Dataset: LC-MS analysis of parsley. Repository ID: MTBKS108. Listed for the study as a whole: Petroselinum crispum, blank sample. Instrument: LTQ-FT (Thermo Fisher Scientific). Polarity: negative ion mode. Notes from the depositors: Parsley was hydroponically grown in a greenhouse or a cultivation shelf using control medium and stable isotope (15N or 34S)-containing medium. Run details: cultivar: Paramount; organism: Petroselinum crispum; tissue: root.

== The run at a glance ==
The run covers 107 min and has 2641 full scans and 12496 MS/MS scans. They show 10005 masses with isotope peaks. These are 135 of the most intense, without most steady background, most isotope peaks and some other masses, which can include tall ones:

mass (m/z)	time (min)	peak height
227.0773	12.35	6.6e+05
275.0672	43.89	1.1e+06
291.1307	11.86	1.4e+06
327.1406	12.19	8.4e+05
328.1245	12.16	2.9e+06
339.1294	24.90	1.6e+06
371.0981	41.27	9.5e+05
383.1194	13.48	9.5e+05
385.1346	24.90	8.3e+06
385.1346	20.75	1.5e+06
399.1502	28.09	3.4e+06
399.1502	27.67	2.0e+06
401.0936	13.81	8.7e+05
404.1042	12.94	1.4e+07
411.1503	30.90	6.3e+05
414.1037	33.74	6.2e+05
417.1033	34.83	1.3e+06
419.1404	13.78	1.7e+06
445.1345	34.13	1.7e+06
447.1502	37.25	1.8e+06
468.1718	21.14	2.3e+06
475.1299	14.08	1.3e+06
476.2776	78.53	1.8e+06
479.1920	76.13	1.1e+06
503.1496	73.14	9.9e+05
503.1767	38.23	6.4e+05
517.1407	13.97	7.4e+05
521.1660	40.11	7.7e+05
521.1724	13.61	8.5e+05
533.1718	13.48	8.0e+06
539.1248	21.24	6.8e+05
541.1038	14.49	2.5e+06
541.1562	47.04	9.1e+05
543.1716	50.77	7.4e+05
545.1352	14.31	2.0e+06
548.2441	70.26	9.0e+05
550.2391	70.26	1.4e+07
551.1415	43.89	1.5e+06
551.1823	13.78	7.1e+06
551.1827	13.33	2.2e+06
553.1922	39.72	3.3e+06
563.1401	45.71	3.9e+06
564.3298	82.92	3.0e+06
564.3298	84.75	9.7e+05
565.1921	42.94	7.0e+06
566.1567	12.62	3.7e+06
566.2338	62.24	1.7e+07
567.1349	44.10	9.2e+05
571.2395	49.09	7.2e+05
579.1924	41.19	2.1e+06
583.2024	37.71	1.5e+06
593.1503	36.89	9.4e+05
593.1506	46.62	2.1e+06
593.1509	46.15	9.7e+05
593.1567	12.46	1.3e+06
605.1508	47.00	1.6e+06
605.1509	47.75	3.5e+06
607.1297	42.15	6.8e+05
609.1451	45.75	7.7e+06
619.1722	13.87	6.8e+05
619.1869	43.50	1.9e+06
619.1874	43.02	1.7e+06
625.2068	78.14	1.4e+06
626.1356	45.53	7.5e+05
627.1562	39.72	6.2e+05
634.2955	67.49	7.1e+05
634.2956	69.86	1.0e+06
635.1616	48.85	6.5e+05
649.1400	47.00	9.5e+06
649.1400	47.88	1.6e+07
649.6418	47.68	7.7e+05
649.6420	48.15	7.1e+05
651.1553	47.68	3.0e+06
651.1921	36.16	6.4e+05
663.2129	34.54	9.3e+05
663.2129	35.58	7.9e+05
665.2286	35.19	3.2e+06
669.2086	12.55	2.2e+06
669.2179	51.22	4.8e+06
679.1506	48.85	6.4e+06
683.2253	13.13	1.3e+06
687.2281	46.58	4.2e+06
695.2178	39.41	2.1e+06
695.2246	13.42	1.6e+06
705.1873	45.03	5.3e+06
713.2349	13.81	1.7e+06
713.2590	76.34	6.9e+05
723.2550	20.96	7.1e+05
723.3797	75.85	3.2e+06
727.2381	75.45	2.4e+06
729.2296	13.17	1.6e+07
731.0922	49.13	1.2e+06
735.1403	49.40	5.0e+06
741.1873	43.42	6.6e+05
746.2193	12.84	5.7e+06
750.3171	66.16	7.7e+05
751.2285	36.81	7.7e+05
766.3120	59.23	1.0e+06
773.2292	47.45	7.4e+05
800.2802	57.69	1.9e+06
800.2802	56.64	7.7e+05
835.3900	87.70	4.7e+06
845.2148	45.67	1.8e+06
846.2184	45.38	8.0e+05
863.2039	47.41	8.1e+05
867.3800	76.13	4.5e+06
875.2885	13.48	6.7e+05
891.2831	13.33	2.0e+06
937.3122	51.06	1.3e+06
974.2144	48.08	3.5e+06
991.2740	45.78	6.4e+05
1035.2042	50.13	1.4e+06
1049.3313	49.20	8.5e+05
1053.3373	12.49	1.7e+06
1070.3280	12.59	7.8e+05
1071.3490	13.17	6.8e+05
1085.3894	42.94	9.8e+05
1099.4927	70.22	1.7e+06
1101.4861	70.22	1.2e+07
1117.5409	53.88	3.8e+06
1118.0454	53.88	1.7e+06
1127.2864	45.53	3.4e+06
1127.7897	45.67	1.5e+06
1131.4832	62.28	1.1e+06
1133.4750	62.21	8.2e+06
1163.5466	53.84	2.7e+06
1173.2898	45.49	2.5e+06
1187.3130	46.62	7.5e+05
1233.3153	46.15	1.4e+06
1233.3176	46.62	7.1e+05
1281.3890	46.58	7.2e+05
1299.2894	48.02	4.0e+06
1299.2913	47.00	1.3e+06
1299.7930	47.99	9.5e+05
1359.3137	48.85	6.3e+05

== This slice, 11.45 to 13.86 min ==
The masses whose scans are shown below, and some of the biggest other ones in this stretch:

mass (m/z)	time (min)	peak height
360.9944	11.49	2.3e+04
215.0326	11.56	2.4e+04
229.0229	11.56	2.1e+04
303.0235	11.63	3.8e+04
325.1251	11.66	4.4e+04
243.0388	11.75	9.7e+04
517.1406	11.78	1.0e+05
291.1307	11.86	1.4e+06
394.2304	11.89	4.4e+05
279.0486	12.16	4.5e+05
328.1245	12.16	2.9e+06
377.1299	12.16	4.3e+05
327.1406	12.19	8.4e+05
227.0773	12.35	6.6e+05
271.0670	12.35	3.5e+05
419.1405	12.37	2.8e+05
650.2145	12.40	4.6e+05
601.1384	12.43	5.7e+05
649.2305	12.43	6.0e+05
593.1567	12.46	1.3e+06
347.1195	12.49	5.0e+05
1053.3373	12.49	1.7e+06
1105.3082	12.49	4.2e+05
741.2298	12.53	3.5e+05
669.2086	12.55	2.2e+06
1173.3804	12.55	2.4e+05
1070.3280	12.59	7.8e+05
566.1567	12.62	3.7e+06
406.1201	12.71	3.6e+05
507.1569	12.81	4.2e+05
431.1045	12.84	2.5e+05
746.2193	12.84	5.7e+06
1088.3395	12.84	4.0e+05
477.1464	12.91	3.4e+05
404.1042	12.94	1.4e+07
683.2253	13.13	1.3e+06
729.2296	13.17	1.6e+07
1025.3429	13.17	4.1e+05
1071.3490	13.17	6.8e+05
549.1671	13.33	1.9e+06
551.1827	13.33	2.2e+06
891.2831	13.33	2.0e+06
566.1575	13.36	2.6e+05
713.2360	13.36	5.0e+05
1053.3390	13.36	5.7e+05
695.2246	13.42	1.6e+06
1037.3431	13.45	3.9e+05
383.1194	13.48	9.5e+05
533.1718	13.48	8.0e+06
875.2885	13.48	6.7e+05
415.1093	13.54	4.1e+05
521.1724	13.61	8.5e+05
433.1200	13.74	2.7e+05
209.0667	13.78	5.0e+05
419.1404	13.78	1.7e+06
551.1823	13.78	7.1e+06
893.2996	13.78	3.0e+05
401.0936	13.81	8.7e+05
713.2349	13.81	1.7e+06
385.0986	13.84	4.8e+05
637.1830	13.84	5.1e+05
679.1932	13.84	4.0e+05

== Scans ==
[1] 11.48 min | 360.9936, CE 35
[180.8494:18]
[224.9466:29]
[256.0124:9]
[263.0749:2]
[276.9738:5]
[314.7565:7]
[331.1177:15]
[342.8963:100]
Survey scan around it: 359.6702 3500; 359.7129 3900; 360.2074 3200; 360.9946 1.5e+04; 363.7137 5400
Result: Likely inorganic or metal-containing ion.

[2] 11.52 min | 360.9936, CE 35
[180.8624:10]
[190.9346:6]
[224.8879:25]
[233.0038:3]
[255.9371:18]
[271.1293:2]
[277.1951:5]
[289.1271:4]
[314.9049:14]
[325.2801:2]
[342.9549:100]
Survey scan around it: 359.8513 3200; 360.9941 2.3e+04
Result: Likely inorganic or metal-containing ion.

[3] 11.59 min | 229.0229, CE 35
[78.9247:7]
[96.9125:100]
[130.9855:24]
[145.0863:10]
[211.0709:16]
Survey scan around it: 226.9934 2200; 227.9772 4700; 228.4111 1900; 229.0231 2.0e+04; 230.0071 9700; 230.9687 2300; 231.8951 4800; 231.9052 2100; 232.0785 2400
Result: Likely inorganic or metal-containing ion.

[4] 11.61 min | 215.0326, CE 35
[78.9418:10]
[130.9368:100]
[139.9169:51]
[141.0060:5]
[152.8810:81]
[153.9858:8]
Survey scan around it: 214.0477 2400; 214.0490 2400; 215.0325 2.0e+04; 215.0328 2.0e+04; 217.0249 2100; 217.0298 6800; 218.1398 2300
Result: Ion formula probably C5H12O7P-. Some main peaks are unassigned, so the spectrum may be mixed.

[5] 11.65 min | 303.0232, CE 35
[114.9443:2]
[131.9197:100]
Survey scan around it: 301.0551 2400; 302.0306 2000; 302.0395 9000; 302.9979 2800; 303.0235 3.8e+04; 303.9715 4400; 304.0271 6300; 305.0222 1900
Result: Likely inorganic or metal-containing ion.

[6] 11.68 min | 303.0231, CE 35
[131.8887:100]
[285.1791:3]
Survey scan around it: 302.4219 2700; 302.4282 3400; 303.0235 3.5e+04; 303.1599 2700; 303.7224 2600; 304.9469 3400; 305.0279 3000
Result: Likely inorganic or metal-containing ion.

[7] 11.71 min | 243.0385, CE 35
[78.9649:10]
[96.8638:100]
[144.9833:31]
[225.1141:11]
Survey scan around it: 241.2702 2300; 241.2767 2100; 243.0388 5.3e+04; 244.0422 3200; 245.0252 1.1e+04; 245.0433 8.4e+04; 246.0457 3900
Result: Likely inorganic or metal-containing ion.

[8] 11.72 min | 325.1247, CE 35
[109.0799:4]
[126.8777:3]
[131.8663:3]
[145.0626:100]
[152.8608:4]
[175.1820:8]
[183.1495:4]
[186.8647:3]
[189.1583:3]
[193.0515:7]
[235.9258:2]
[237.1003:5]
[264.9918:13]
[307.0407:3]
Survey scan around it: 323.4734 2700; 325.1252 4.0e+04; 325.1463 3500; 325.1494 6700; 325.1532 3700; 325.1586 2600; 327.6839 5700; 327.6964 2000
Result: Tentative formulas, best first: C11H21N2O9-, score 0.21. Losses from the precursor: C6H12O6 to 145.0626.

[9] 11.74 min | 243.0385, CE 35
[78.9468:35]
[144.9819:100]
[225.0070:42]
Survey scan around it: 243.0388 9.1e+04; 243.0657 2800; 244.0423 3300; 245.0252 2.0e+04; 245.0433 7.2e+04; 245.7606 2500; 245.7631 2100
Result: Likely inorganic or metal-containing ion.

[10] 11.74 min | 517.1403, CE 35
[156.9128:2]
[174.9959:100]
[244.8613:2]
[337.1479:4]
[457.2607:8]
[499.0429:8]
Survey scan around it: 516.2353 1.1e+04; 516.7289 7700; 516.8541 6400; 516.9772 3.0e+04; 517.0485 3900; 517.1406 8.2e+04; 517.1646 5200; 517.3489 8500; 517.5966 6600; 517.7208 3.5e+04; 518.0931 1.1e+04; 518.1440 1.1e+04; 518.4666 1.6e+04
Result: Tentative formulas, best first: C22H31O10P2-, score 0.72. Top candidate: [M-H]- of C22H32O10P2. The spectrum may be mixed.

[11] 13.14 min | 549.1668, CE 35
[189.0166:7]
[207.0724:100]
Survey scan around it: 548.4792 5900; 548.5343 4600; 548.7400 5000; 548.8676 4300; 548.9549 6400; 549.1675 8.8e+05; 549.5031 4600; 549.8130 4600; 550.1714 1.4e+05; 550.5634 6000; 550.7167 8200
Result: Ion formula probably C19H33O18-. This scan alone may not settle the call. Some main peaks are unassigned, so the spectrum may be mixed.

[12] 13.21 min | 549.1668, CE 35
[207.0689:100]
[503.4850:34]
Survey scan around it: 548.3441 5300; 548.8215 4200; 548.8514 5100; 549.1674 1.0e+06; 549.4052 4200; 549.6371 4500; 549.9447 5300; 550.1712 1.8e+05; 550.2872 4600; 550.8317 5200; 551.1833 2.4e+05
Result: Ion formula probably C19H33O18-. This scan alone may not settle the call. Some main peaks are unassigned, so the spectrum may be mixed.

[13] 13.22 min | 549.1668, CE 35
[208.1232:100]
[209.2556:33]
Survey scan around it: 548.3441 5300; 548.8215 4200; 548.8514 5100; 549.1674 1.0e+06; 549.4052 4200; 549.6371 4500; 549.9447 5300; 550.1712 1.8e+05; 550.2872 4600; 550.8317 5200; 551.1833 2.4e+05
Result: Ion formula probably C19H33O18-. This scan alone may not settle the call. Some main peaks are unassigned, so the spectrum may be mixed.

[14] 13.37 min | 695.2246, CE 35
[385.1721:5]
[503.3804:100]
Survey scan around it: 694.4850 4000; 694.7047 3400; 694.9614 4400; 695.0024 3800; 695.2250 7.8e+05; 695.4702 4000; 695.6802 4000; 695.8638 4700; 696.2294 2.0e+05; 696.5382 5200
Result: Ion formula probably C25H43O22-. This scan alone may not settle the call. Some main peaks are unassigned, so the spectrum may be mixed.

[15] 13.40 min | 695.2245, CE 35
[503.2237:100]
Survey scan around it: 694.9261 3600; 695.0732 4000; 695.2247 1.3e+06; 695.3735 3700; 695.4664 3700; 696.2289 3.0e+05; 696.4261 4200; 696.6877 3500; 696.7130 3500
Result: Ion formula probably C25H43O22-. This scan alone may not settle the call.

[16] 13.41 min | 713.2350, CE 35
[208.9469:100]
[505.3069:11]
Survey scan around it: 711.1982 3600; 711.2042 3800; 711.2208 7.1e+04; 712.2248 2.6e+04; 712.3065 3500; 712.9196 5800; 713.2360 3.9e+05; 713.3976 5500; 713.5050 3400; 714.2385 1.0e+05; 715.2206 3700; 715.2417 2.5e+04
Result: Ion formula probably C25H45O23-. Another ion of the same compound would help confirm this. Some main peaks are unassigned, so the spectrum may be mixed.

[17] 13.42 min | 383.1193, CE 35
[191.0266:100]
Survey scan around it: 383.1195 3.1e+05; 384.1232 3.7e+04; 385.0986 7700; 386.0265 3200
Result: Ion formula probably C14H23O12-. Another ion of the same compound would help confirm this. Some main peaks are unassigned, so the spectrum may be mixed.

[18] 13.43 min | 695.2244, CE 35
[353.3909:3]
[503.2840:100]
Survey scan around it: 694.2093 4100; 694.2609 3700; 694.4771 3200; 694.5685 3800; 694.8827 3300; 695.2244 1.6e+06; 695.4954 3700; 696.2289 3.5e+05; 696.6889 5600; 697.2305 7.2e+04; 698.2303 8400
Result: Ion formula probably C25H43O22-. This scan alone may not settle the call. Some main peaks are unassigned, so the spectrum may be mixed.

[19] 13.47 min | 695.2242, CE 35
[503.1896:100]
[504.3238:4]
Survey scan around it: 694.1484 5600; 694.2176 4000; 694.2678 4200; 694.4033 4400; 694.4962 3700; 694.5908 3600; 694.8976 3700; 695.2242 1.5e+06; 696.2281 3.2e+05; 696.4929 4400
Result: Ion formula probably C25H43O22-. This scan alone may not settle the call. Some main peaks are unassigned, so the spectrum may be mixed.

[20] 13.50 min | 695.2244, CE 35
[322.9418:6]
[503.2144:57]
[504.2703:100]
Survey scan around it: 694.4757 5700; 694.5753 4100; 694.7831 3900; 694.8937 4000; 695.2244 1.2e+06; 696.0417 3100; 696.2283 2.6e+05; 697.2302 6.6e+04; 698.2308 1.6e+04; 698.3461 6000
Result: Ion formula probably C25H43O22-. This scan alone may not settle the call. Some main peaks are unassigned, so the spectrum may be mixed.

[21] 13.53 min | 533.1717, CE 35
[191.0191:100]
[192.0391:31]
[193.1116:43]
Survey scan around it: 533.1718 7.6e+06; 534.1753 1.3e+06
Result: Ion formula probably C19H33O17-. This scan alone may not settle the call.
Fragment ions: 191.0191 = C6H7O7-

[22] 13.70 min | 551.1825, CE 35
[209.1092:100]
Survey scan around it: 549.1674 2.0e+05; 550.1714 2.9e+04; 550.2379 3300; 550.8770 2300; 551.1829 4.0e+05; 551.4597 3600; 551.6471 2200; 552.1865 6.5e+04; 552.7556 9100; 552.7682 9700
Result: Ion formula probably C19H35O18-. Another ion of the same compound would help confirm this. Some main peaks are unassigned, so the spectrum may be mixed.

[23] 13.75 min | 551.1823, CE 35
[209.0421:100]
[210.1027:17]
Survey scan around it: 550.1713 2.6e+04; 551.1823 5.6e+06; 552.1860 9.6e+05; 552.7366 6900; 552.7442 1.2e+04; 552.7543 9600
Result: Ion formula probably C19H35O18-. Another ion of the same compound would help confirm this. Some main peaks are unassigned, so the spectrum may be mixed.

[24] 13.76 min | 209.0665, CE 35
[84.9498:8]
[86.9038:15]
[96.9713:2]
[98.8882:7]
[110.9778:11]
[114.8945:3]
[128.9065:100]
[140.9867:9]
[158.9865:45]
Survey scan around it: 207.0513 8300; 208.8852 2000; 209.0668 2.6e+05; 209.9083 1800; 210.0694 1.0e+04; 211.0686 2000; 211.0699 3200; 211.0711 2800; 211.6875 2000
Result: Composition C7H13O7-; not identified further. This scan alone may not settle the call. Some main peaks are unassigned, so the spectrum may be mixed.

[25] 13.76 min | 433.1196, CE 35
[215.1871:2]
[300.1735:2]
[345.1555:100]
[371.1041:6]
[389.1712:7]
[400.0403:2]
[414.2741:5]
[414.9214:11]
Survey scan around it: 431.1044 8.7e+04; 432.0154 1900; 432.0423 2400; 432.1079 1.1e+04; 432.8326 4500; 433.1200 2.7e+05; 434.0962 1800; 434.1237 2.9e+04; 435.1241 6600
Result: Tentative formulas, best first: C18H27O8P2-, score 0.41.

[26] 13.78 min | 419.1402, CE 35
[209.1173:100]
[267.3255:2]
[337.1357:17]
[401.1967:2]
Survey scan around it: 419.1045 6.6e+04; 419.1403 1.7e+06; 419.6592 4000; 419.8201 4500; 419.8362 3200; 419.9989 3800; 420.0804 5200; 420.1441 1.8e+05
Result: Ion formula probably C14H27O14-. Another ion of the same compound would help confirm this.

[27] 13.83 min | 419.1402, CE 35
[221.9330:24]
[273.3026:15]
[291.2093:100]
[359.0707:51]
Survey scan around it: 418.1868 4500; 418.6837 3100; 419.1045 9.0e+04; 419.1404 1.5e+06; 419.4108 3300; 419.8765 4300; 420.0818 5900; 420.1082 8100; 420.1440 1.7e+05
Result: Ion formula probably C14H27O14-. Another ion of the same compound would help confirm this. Some main peaks are unassigned, so the spectrum may be mixed.

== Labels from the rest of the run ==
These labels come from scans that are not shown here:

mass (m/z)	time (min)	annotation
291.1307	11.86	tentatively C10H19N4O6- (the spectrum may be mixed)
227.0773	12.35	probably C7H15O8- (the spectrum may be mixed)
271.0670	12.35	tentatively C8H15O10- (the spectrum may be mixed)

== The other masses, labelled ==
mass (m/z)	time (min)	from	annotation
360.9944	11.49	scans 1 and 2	probably an inorganic or metal-containing ion
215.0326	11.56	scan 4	tentatively C5H12O7P- (the spectrum may be mixed)
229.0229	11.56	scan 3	probably an inorganic or metal-containing ion
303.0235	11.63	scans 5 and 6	probably an inorganic or metal-containing ion
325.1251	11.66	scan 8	unlabelled
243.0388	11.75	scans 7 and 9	probably an inorganic or metal-containing ion
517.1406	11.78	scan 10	unlabelled
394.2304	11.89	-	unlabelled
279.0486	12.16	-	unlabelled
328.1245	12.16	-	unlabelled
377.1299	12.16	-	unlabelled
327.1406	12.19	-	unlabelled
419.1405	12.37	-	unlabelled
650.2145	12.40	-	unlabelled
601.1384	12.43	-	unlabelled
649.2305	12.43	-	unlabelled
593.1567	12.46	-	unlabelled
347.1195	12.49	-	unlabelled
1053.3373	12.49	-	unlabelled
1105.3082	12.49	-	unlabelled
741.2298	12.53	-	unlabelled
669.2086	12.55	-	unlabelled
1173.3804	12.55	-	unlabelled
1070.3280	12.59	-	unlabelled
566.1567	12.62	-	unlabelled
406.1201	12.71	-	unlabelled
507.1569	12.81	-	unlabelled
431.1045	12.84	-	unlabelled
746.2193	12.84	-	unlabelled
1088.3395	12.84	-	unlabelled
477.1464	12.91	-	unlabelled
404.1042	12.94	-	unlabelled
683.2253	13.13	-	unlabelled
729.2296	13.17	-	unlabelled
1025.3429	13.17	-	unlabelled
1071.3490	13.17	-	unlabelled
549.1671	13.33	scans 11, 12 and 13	tentatively C19H33O18- (the spectrum may be mixed)
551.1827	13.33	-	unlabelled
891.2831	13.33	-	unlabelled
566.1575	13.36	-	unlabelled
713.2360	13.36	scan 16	tentatively C25H45O23- (the spectrum may be mixed)
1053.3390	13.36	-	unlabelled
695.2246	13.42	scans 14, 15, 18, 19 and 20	tentatively C25H43O22- (the spectrum may be mixed)
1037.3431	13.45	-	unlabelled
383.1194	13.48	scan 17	tentatively C14H23O12- (the spectrum may be mixed)
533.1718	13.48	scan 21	tentatively C19H33O17-
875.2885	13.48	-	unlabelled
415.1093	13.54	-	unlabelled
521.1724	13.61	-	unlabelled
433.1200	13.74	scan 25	unlabelled
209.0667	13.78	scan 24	probably C7H13O7- (the spectrum may be mixed)
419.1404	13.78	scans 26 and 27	tentatively C14H27O14-
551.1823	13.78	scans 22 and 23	tentatively C19H35O18- (the spectrum may be mixed)
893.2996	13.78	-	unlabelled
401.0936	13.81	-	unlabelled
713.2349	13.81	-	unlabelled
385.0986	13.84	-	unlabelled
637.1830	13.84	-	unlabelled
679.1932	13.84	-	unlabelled